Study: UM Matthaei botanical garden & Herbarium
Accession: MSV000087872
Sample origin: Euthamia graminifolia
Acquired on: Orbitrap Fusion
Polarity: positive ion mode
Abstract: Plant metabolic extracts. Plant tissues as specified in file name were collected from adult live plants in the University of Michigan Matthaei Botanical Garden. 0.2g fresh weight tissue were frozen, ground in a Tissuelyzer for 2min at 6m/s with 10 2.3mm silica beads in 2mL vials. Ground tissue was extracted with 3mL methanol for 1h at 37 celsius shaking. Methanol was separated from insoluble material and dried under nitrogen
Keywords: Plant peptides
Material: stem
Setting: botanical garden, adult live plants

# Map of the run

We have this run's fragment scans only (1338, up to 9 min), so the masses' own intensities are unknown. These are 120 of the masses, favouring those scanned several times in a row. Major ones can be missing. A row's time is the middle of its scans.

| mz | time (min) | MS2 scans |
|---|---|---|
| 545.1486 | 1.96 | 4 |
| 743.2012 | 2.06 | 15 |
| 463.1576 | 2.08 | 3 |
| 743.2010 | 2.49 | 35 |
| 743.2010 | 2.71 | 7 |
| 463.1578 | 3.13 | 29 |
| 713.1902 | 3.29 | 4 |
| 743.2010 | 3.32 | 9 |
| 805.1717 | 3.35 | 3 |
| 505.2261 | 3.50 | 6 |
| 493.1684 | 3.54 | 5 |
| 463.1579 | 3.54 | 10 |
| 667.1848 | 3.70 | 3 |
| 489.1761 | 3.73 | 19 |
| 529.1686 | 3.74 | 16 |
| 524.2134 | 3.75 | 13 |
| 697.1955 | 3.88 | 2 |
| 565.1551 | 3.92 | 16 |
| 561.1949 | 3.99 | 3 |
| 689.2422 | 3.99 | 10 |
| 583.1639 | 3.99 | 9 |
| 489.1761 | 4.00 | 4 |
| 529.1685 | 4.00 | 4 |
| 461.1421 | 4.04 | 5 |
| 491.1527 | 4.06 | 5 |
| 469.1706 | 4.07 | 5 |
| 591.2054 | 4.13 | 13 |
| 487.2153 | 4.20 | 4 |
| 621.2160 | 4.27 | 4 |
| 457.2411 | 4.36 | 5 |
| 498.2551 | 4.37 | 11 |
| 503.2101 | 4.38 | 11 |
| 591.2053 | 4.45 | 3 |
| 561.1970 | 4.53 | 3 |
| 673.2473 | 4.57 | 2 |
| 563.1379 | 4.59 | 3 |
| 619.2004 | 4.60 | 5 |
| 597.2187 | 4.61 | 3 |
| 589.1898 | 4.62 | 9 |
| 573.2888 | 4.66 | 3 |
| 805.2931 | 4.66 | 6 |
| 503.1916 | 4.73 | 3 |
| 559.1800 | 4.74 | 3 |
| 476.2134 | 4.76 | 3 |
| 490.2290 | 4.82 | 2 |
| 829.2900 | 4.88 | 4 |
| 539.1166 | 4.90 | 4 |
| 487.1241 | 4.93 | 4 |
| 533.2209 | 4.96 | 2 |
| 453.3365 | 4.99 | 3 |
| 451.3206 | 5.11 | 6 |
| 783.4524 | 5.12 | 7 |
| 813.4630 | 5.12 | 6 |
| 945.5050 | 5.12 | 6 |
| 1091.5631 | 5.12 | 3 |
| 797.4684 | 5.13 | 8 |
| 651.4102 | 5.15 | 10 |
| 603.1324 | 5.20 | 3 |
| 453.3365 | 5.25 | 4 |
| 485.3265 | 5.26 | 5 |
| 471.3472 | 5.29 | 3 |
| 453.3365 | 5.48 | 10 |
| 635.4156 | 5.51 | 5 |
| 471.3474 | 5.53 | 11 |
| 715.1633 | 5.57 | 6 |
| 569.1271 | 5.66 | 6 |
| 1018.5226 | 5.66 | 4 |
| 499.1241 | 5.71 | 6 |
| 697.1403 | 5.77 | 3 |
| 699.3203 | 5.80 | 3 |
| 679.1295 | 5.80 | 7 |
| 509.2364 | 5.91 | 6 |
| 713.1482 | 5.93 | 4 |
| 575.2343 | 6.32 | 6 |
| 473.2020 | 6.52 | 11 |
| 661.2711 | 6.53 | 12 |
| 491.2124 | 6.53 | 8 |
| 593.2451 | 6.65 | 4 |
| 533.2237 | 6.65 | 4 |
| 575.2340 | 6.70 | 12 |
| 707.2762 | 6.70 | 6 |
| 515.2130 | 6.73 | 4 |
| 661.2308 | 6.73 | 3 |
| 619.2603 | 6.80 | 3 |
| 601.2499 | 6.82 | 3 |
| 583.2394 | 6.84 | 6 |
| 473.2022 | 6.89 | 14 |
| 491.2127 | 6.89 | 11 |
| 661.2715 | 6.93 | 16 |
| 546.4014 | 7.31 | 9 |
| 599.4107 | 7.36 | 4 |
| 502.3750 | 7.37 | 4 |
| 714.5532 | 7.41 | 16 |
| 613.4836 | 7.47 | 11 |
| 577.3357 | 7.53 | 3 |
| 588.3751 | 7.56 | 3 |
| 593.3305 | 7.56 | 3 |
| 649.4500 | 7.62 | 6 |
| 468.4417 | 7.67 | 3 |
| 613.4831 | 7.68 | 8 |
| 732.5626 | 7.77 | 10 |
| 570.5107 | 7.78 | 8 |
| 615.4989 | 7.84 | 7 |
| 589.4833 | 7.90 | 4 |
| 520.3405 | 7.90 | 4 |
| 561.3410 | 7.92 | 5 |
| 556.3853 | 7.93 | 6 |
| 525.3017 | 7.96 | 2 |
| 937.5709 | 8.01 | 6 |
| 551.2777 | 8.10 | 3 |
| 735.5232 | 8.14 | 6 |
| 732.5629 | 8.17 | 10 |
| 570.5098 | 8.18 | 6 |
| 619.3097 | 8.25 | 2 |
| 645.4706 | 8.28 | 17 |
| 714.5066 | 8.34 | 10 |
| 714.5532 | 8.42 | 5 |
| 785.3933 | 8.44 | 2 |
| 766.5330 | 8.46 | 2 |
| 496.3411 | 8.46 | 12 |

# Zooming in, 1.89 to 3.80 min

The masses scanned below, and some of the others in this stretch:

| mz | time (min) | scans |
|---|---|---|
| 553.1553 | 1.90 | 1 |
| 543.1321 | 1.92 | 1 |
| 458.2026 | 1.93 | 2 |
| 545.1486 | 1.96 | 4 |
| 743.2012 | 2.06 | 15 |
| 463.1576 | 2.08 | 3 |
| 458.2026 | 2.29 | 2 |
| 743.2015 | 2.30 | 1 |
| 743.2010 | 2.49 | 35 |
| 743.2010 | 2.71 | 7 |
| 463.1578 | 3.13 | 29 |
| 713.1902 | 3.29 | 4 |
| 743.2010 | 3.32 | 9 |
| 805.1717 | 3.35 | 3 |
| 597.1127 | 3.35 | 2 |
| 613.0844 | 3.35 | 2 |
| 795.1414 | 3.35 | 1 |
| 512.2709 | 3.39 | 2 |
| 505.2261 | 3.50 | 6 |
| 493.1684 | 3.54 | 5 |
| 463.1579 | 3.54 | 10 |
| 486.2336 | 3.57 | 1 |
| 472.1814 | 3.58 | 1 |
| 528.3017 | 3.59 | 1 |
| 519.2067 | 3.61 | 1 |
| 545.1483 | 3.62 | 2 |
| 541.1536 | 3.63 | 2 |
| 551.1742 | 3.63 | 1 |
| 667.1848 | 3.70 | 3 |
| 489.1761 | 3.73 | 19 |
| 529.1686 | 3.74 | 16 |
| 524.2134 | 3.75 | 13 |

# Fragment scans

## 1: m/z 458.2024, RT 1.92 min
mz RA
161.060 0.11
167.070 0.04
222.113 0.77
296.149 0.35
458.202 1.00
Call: Best ion formula, uncertain: C21H32NO10+. (p = 0.61).
Peak assignments: 458.202 = C21H32NO10+ (precursor); 296.149 = C15H22NO5+; 222.113 = C12H16NO3+; 167.070 = C9H11O3+; 161.060 = C10H9O2+

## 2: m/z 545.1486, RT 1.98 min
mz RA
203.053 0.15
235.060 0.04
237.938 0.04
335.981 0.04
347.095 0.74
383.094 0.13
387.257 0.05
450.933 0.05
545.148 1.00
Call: Ion C21H30NaO15+, likely [M+Na]+ of C21H30O15; structure open. (p = 0.97).
Peak assignments: 545.148 = C21H30NaO15+ (precursor); 347.095 = C12H20NaO10+; 235.060 = C12H11O5+; 203.053 = C6H12NaO6+

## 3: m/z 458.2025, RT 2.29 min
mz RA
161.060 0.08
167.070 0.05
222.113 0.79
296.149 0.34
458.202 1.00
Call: Best ion formula, uncertain: C21H32NO10+. (p = 0.61).
Peak assignments: 458.202 = C21H32NO10+ (precursor); 296.149 = C15H22NO5+; 222.113 = C12H16NO3+; 167.070 = C9H11O3+; 161.060 = C10H9O2+

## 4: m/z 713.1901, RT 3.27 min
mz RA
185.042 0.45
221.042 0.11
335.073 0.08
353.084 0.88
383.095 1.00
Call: Ion C29H38NaO19+, likely [M+Na]+ of C29H38O19; structure open. (p = 0.96).
Peak assignments: 383.095 = C15H20NaO10+; 353.084 = C14H18NaO9+; 335.073 = C14H16NaO8+; 221.042 = C9H10NaO5+; 185.042 = C6H10NaO5+

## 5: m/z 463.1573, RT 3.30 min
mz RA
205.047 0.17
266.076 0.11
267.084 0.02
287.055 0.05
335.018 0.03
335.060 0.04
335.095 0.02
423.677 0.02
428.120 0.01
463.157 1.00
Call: Ion C21H28NaO10+, likely [M+Na]+ of C21H28O10; structure open. (p = 0.92).
Candidates for C21H28O10 [M+Na]+, with the chance of each: COc1cc(C(O)C(CO)Oc2c(OC)cc(C(O)C(O)CO)cc2OC)ccc1O: 0.46; something else: 0.54
Peak assignments: 463.157 = C21H28NaO10+ (precursor); 335.095 = C11H20NaO10+; 267.084 = C11H16NaO6+; 266.076 = C11H15NaO6+•; 205.047 = C9H10NaO4+

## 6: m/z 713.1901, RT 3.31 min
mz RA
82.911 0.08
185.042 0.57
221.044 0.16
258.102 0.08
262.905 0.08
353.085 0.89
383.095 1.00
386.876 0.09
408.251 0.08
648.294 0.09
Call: Ion C29H38NaO19+, likely [M+Na]+ of C29H38O19; structure open. (p = 0.94). Likely class: Tannins.
Peak assignments: 383.095 = C15H20NaO10+; 353.085 = C14H18NaO9+; 185.042 = C6H10NaO5+

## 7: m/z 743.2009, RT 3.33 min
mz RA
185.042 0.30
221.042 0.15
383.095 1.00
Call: Best ion formula, uncertain: C30H40NaO20+. (p = 0.90).
Peak assignments: 383.095 = C15H20NaO10+; 221.042 = C9H10NaO5+; 185.042 = C6H10NaO5+

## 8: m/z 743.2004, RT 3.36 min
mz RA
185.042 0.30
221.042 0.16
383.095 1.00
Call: Best ion formula, uncertain: C30H40NaO20+. (p = 0.90).
Peak assignments: 383.095 = C15H20NaO10+; 221.042 = C9H10NaO5+; 185.042 = C6H10NaO5+

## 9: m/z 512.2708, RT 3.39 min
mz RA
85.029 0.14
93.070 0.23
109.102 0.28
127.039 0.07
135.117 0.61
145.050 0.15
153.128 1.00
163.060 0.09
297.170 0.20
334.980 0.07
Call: Ion C22H42NO12+, likely [M+NH4]+ of C22H38O12; structure open. (p = 0.99).
Peak assignments: 163.060 = C6H11O5+; 153.128 = C10H17O+; 145.050 = C6H9O4+; 135.117 = C10H15+; 127.039 = C6H7O3+; 109.102 = C8H13+; 93.070 = C7H9+; 85.029 = C4H5O2+

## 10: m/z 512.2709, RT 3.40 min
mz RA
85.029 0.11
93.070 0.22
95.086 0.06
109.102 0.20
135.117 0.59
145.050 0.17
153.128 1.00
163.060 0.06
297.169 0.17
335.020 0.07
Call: Ion C22H42NO12+, likely [M+NH4]+ of C22H38O12; structure open. (p = 0.99).
Peak assignments: 163.060 = C6H11O5+; 153.128 = C10H17O+; 145.050 = C6H9O4+; 135.117 = C10H15+; 109.102 = C8H13+; 95.086 = C7H11+; 93.070 = C7H9+; 85.029 = C4H5O2+

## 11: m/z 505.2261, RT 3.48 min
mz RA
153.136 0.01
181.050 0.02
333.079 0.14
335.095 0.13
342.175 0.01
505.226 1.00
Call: The ion is C21H38NaO12+. (p = 0.96).
Candidates for C21H38O12 [M+Na]+, with the chance of each: CC(C)(O)C1CCC(C)(OC2OC(COC3OCC(O)C(O)C3O)C(O)C(O)C2O)C(O)C1: 0.28; something else: 0.72
Peak assignments: 505.226 = C21H38NaO12+ (precursor); 335.095 = C11H20NaO10+; 333.079 = C11H18NaO10+; 181.050 = C9H9O4+

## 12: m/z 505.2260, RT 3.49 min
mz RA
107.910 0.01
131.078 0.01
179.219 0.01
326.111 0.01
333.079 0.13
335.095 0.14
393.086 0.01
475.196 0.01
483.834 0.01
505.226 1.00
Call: Best ion formula, uncertain: C21H38NaO12+. (p = 0.89).
Candidates for C21H38O12 [M+Na]+, with the chance of each: CC(C)(O)C1CCC(C)(OC2OC(COC3OCC(O)C(O)C3O)C(O)C(O)C2O)C(O)C1: 0.16; something else: 0.84
Peak assignments: 505.226 = C21H38NaO12+ (precursor); 335.095 = C11H20NaO10+; 333.079 = C11H18NaO10+

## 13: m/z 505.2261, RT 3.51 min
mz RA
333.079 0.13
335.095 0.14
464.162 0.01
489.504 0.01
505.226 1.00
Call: The ion is C21H38NaO12+. (p = 0.98).
Peak assignments: 505.226 = C21H38NaO12+ (precursor); 335.095 = C11H20NaO10+; 333.079 = C11H18NaO10+

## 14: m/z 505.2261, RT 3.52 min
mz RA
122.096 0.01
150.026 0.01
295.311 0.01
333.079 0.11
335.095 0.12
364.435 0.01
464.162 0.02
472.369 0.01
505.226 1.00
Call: The ion is C21H38NaO12+. (p = 0.98).
Peak assignments: 505.226 = C21H38NaO12+ (precursor); 335.095 = C11H20NaO10+; 333.079 = C11H18NaO10+

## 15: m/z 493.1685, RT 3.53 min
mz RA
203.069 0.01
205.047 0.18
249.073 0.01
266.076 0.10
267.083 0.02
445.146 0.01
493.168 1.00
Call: Ion C22H30NaO11+, likely [M+Na]+ of C22H30O11; structure open. (p = 0.98).
Candidates for C22H30O11 [M+Na]+, with the chance of each: COc1cc(C(O)C(CO)Oc2c(OC)cc(C(O)C(O)CO)cc2OC)cc(OC)c1O (in silico): 0.18; something else: 0.82
Peak assignments: 493.168 = C22H30NaO11+ (precursor); 266.076 = C11H15NaO6+•; 249.073 = C11H14NaO5+; 205.047 = C9H10NaO4+; 203.069 = C10H12NaO3+

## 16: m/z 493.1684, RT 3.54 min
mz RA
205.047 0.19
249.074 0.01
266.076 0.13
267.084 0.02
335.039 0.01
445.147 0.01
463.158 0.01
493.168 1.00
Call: Ion C22H30NaO11+, likely [M+Na]+ of C22H30O11; structure open. (p = 0.98).
Candidates for C22H30O11 [M+Na]+, with the chance of each: COc1cc(C(O)C(CO)Oc2c(OC)cc(C(O)C(O)CO)cc2OC)cc(OC)c1O (in silico): 0.18; something else: 0.82
Peak assignments: 493.168 = C22H30NaO11+ (precursor); 463.158 = C21H28NaO10+; 445.147 = C21H26NaO9+; 335.039 = C13H12NaO9+; 267.084 = C11H16NaO6+; 266.076 = C11H15NaO6+•; 249.074 = C11H14NaO5+; 205.047 = C9H10NaO4+

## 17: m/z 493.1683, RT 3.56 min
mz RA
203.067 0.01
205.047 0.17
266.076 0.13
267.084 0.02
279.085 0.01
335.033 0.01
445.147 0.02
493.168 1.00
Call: Ion C22H30NaO11+, likely [M+Na]+ of C22H30O11; structure open. (p = 0.98).
Candidates for C22H30O11 [M+Na]+, with the chance of each: COc1cc(C(O)C(CO)Oc2c(OC)cc(C(O)C(O)CO)cc2OC)cc(OC)c1O (in silico): 0.18; something else: 0.82
Peak assignments: 493.168 = C22H30NaO11+ (precursor); 445.147 = C21H26NaO9+; 279.085 = C12H16NaO6+; 267.084 = C11H16NaO6+; 266.076 = C11H15NaO6+•; 205.047 = C9H10NaO4+; 203.067 = C10H12NaO3+

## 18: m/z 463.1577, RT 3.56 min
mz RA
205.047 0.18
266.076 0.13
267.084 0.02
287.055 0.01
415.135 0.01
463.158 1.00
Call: Tentatively COc1cc(C(O)C(CO)Oc2c(OC)cc(C(O)C(O)CO)cc2OC)ccc1O (C21H28O10, [M+Na]+). (p = 0.61).
Candidates for C21H28O10 [M+Na]+, with the chance of each: COc1cc(C(O)C(CO)Oc2c(OC)cc(C(O)C(O)CO)cc2OC)ccc1O: 0.61; something else: 0.39
Peak assignments: 463.158 = C21H28NaO10+ (precursor); 267.084 = C11H16NaO6+; 266.076 = C11H15NaO6+•; 205.047 = C9H10NaO4+

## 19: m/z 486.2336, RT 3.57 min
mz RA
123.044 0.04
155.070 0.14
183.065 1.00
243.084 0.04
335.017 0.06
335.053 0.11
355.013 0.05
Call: Best ion formula, uncertain: C23H36NO10+. (p = 0.81).
Peak assignments: 183.065 = C9H11O4+; 155.070 = C8H11O3+; 123.044 = C7H7O2+

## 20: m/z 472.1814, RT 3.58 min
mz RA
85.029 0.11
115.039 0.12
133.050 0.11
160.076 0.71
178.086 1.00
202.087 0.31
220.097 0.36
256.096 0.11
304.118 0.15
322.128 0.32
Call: Ion C21H30NO11+, likely [M+H]+ of C21H29NO11; structure open. (p = 0.99).
Candidates for C21H29NO11 [M+H]+, with the chance of each: OCCc1c[nH]c2cccc(OC3OC(COC4OCC(O)(CO)C4O)C(O)C(O)C3O)c12 (in silico): 0.13; OCCc1c[nH]c2ccc(OC3OC(COC4OCC(O)(CO)C4O)C(O)C(O)C3O)cc12 (in silico): 0.03; something else: 0.84
Peak assignments: 304.118 = C16H18NO5+; 220.097 = C12H14NO3+; 202.087 = C12H12NO2+; 178.086 = C10H12NO2+; 160.076 = C10H10NO+; 133.050 = C5H9O4+; 115.039 = C5H7O3+; 85.029 = C4H5O2+

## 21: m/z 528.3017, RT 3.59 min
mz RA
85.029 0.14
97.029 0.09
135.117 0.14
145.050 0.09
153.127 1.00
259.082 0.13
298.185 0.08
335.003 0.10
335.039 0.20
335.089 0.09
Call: Best ion formula, uncertain: C23H46NO12+. (p = 0.79).
Peak assignments: 259.082 = C11H15O7+; 153.127 = C10H17O+; 145.050 = C6H9O4+; 135.117 = C10H15+; 97.029 = C5H5O2+; 85.029 = C4H5O2+

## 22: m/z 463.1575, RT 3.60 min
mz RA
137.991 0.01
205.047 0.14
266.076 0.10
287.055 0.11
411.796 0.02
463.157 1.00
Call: Ion C21H28NaO10+, likely [M+Na]+ of C21H28O10; structure open. (p = 0.97). Likely class: Dibenzylbutane lignans.
Candidates for C21H28O10 [M+Na]+, with the chance of each: COc1cc(C(O)C(CO)Oc2c(OC)cc(C(O)C(O)CO)cc2OC)ccc1O: 0.46; something else: 0.54
Peak assignments: 463.157 = C21H28NaO10+ (precursor); 266.076 = C11H15NaO6+•; 205.047 = C9H10NaO4+

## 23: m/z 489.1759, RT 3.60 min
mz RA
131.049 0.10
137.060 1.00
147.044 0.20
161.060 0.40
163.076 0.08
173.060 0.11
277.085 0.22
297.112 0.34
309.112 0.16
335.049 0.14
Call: The ion is C25H29O10+. (p = 1.00).
Peak assignments: 309.112 = C19H17O4+; 297.112 = C18H17O4+; 173.060 = C11H9O2+; 163.076 = C10H11O2+; 161.060 = C10H9O2+; 147.044 = C9H7O2+; 137.060 = C8H9O2+; 131.049 = C9H7O+

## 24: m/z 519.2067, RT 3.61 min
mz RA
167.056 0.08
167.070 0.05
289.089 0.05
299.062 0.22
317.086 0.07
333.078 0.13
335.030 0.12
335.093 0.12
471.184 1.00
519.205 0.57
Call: Best ion formula, uncertain: C21H36NaO13+. A better scan would help confirm this. (p = 0.73).
Peak assignments: 519.205 = C21H36NaO13+ (precursor); 471.184 = C20H32NaO11+; 317.086 = C11H18NaO9+; 299.062 = C9H15O11+; 167.070 = C9H11O3+; 167.056 = C5H11O6+

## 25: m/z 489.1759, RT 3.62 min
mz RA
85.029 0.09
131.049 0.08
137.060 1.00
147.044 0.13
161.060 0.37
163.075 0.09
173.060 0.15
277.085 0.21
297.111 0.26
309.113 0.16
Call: The ion is C25H29O10+. (p = 1.00).
Peak assignments: 309.113 = C19H17O4+; 173.060 = C11H9O2+; 163.075 = C10H11O2+; 161.060 = C10H9O2+; 147.044 = C9H7O2+; 137.060 = C8H9O2+; 131.049 = C9H7O+; 85.029 = C4H5O2+

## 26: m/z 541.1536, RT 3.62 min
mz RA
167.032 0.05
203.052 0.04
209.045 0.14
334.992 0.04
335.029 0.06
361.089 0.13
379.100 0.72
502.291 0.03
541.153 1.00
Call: Likely Sibiricose A5, COc1cc(C=CC(=O)OC2C(O)C(CO)OC2(CO)OC2OC(CO)C(O)C(O)C2O)ccc1O or a close isomer (C22H30O14, [M+Na]+). (p = 0.85). Likely class: Cinnamic acids and derivatives.
Candidates for C22H30O14 [M+Na]+, with the chance of each: Sibiricose A5, COc1cc(C=CC(=O)OC2C(O)C(CO)OC2(CO)OC2OC(CO)C(O)C(O)C2O)ccc1O: 0.07; COc1cc(C=CC(=O)OCC2OC(CO)(OC3OC(CO)C(O)C(O)C3O)C(O)C2O)ccc1O: 0.04; something else: 0.89
Peak assignments: 541.153 = C22H30NaO14+ (precursor); 379.100 = C16H20NaO9+; 361.089 = C16H18NaO8+; 209.045 = C10H9O5+; 203.052 = C6H12NaO6+; 167.032 = C6H8NaO4+

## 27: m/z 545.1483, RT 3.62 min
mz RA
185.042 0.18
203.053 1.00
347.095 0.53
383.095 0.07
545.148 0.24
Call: Ion C21H30NaO15+, likely [M+Na]+ of C21H30O15; structure open. A better scan would help confirm this. (p = 0.87).
Candidates for C21H30O15 [M+Na]+, with the chance of each: OCC1=CC(O)C2(OC3OC(CO)C(O)C(O)C3O)C=COC(OC3OC(CO)C(O)C(O)C3O)=C12: 0.07; COc1cc(C(=O)OCC2OC(OC3(CO)OC(CO)C(O)C3O)C(O)C(O)C2O)cc(OC)c1O: 0.04; something else: 0.89
Peak assignments: 545.148 = C21H30NaO15+ (precursor); 383.095 = C15H20NaO10+; 347.095 = C12H20NaO10+; 203.053 = C6H12NaO6+; 185.042 = C6H10NaO5+

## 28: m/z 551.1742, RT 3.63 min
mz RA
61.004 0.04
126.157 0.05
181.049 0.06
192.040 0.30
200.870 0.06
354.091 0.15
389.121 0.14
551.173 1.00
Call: Best ion formula, uncertain: C24H32NaO13+. (p = 0.74).
Peak assignments: 551.173 = C24H32NaO13+ (precursor); 389.121 = C18H22NaO8+; 192.040 = C8H9NaO4+•

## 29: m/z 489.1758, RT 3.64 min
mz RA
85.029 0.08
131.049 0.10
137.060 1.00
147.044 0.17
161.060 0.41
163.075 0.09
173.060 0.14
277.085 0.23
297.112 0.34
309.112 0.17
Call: The ion is C25H29O10+. (p = 1.00).
Peak assignments: 309.112 = C19H17O4+; 297.112 = C18H17O4+; 173.060 = C11H9O2+; 163.075 = C10H11O2+; 161.060 = C10H9O2+; 147.044 = C9H7O2+; 137.060 = C8H9O2+; 131.049 = C9H7O+; 85.029 = C4H5O2+

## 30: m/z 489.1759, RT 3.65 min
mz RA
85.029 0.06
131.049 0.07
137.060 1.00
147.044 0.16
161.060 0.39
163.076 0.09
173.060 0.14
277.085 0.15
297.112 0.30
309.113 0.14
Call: The ion is C25H29O10+. (p = 1.00).
Peak assignments: 309.113 = C19H17O4+; 297.112 = C18H17O4+; 277.085 = C18H13O3+; 173.060 = C11H9O2+; 163.076 = C10H11O2+; 161.060 = C10H9O2+; 147.044 = C9H7O2+; 137.060 = C8H9O2+; 131.049 = C9H7O+; 85.029 = C4H5O2+

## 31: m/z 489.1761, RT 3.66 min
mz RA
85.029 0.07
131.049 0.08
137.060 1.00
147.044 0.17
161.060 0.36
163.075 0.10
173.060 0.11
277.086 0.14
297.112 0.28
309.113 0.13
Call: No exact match. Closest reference: Dehydrodiconiferyl alcohol 4-O-beta-D-glucopyranoside, COc1cc(C2Oc3c(OC)cc(C=CCO)cc3C2CO)ccc1OC1OC(CO)C(O)C(O)C1O ([M+H-H2O]+ 503.1912), shifted by -14.0157 (-CH2). Ion formula C25H29O10+. The link is tentative.
Peak assignments: 309.113 = C19H17O4+; 297.112 = C18H17O4+; 277.086 = C18H13O3+; 173.060 = C11H9O2+; 161.060 = C10H9O2+; 147.044 = C9H7O2+; 137.060 = C8H9O2+; 131.049 = C9H7O+; 85.029 = C4H5O2+

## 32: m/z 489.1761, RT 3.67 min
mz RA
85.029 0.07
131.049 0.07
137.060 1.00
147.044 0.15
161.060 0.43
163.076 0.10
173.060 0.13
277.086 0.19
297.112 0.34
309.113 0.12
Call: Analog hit: Dehydrodiconiferyl alcohol 4-O-beta-D-glucopyranoside | COc1cc(C2Oc3c(OC)cc(C=CCO)cc3C2CO)ccc1OC1OC(CO)C(O)C(O)C1O | [M+H-H2O]+ | delta -14.0157 | -CH2. Ion formula C25H29O10+. The link is tentative.
Peak assignments: 309.113 = C19H17O4+; 297.112 = C18H17O4+; 277.086 = C18H13O3+; 173.060 = C11H9O2+; 161.060 = C10H9O2+; 147.044 = C9H7O2+; 137.060 = C8H9O2+; 131.049 = C9H7O+; 85.029 = C4H5O2+

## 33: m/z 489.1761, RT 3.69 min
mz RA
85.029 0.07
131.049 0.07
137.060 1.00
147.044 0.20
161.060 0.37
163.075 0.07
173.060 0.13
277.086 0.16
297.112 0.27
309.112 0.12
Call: The ion is C25H29O10+. (p = 1.00).
Peak assignments: 309.112 = C19H17O4+; 297.112 = C18H17O4+; 277.086 = C18H13O3+; 173.060 = C11H9O2+; 163.075 = C10H11O2+; 161.060 = C10H9O2+; 147.044 = C9H7O2+; 137.060 = C8H9O2+; 131.049 = C9H7O+; 85.029 = C4H5O2+

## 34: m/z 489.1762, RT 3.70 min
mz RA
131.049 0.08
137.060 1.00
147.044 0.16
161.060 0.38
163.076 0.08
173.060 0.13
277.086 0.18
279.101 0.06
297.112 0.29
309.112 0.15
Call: The ion is C25H29O10+. (p = 1.00).
Peak assignments: 309.112 = C19H17O4+; 297.112 = C18H17O4+; 277.086 = C18H13O3+; 173.060 = C11H9O2+; 163.076 = C10H11O2+; 161.060 = C10H9O2+; 147.044 = C9H7O2+; 137.060 = C8H9O2+; 131.049 = C9H7O+

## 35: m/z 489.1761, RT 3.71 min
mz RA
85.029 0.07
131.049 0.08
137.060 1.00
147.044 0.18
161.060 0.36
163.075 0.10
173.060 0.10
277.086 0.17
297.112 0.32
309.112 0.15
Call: The ion is C25H29O10+. (p = 1.00).
Peak assignments: 309.112 = C19H17O4+; 297.112 = C18H17O4+; 277.086 = C18H13O3+; 173.060 = C11H9O2+; 163.075 = C10H11O2+; 161.060 = C10H9O2+; 147.044 = C9H7O2+; 137.060 = C8H9O2+; 131.049 = C9H7O+; 85.029 = C4H5O2+

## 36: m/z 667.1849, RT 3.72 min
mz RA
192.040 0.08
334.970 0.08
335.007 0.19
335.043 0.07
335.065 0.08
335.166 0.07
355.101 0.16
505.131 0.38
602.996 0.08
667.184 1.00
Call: Best ion formula, uncertain: C28H36NaO17+. (p = 0.86).
Peak assignments: 667.184 = C28H36NaO17+ (precursor); 505.131 = C22H26NaO12+; 355.101 = C14H20NaO9+; 192.040 = C8H9NaO4+•

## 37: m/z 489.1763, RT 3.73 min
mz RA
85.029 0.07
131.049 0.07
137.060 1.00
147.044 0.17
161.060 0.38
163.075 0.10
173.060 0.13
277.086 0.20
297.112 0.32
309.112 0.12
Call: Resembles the [M+H-H2O]+ spectrum of Dehydrodiconiferyl alcohol 4-O-beta-D-glucopyranoside (COc1cc(C2Oc3c(OC)cc(C=CCO)cc3C2CO)ccc1OC1OC(CO)C(O)C(O)C1O, m/z 503.1912); the precursor differs by -CH2. That gives C25H29O10+. The scaffold is a hypothesis.
Peak assignments: 309.112 = C19H17O4+; 297.112 = C18H17O4+; 277.086 = C18H13O3+; 173.060 = C11H9O2+; 161.060 = C10H9O2+; 147.044 = C9H7O2+; 137.060 = C8H9O2+; 131.049 = C9H7O+; 85.029 = C4H5O2+

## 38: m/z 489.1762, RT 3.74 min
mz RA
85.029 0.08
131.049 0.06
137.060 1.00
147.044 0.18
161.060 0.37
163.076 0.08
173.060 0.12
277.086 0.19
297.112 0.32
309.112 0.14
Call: Level 3: related to the [M+H-H2O]+ ion of Dehydrodiconiferyl alcohol 4-O-beta-D-glucopyranoside, COc1cc(C2Oc3c(OC)cc(C=CCO)cc3C2CO)ccc1OC1OC(CO)C(O)C(O)C1O, with -CH2 (-14.0157 Da). Ion formula C25H29O10+. Treat the relationship as a lead only.
Peak assignments: 309.112 = C19H17O4+; 297.112 = C18H17O4+; 277.086 = C18H13O3+; 173.060 = C11H9O2+; 161.060 = C10H9O2+; 147.044 = C9H7O2+; 137.060 = C8H9O2+; 131.049 = C9H7O+; 85.029 = C4H5O2+

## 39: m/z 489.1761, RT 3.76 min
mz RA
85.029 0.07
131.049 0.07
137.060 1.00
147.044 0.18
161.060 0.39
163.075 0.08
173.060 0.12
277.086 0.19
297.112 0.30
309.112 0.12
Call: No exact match. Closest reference: Dehydrodiconiferyl alcohol 4-O-beta-D-glucopyranoside, COc1cc(C2Oc3c(OC)cc(C=CCO)cc3C2CO)ccc1OC1OC(CO)C(O)C(O)C1O ([M+H-H2O]+ 503.1912), shifted by -14.0157 (-CH2). That gives C25H29O10+. Treat the relationship as a lead only.
Peak assignments: 309.112 = C19H17O4+; 297.112 = C18H17O4+; 277.086 = C18H13O3+; 173.060 = C11H9O2+; 161.060 = C10H9O2+; 147.044 = C9H7O2+; 137.060 = C8H9O2+; 131.049 = C9H7O+; 85.029 = C4H5O2+

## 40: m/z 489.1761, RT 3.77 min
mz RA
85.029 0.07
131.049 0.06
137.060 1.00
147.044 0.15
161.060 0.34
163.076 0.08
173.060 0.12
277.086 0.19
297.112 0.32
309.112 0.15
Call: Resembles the [M+H-H2O]+ spectrum of Dehydrodiconiferyl alcohol 4-O-beta-D-glucopyranoside (COc1cc(C2Oc3c(OC)cc(C=CCO)cc3C2CO)ccc1OC1OC(CO)C(O)C(O)C1O, m/z 503.1912); the precursor differs by -CH2. Ion formula C25H29O10+. The formula is firmer than the structure.
Peak assignments: 309.112 = C19H17O4+; 297.112 = C18H17O4+; 277.086 = C18H13O3+; 173.060 = C11H9O2+; 161.060 = C10H9O2+; 147.044 = C9H7O2+; 137.060 = C8H9O2+; 131.049 = C9H7O+; 85.029 = C4H5O2+

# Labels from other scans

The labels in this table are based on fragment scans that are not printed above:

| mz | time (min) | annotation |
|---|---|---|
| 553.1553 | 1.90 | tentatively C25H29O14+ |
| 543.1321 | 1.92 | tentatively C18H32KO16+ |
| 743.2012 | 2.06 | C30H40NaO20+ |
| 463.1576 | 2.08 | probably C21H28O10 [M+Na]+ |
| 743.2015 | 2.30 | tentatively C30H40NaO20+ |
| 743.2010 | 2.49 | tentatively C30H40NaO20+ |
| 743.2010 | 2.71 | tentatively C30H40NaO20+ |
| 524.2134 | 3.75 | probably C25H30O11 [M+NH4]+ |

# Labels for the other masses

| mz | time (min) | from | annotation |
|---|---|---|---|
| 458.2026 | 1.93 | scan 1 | tentatively C21H32NO10+ |
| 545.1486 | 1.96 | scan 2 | probably C21H30O15 [M+Na]+ |
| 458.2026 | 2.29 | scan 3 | tentatively C21H32NO10+ |
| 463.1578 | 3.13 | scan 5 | probably C21H28O10 [M+Na]+ |
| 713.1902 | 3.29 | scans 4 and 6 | probably C29H38O19 [M+Na]+ |
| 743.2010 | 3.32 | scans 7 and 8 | tentatively C30H40NaO20+ |
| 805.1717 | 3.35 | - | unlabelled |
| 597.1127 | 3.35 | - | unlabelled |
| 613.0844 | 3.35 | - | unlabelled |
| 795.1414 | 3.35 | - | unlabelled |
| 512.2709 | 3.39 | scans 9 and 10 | probably C22H38O12 [M+NH4]+ |
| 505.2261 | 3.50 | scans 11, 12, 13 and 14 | C21H38NaO12+ |
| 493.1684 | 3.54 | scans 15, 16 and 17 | probably C22H30O11 [M+Na]+ |
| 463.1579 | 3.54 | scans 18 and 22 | tentatively COc1cc(C(O)C(CO)Oc2c(OC)cc(C(O)C(O)CO)cc2OC)ccc1O, C21H28O10 [M+Na]+ |
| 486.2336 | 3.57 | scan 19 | tentatively C23H36NO10+ |
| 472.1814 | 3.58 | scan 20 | probably C21H29NO11 [M+H]+ |
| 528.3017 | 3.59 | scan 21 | tentatively C23H46NO12+ |
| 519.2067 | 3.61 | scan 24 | tentatively C21H36NaO13+ |
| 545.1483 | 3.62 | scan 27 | probably C21H30O15 [M+Na]+ |
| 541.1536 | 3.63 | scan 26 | likely Sibiricose A5 or an isomer, C22H30O14 [M+Na]+ |
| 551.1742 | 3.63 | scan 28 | tentatively C24H32NaO13+ |
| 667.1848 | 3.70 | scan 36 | tentatively C28H36NaO17+ |
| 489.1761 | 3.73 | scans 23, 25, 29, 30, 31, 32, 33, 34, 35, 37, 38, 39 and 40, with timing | probably [M+H-H2O]+ of the molecule that gives 524.2134 (C25H30O11) |
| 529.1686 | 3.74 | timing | probably [M+Na]+ of the molecule that gives 524.2134 (C25H30O11) |

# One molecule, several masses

- At 3.75 min, 3 masses probably come from one molecule, C25H30O11: 524.2134 [M+NH4]+, 529.1686 [M+Na]+ and 489.1761 [M+H-H2O]+.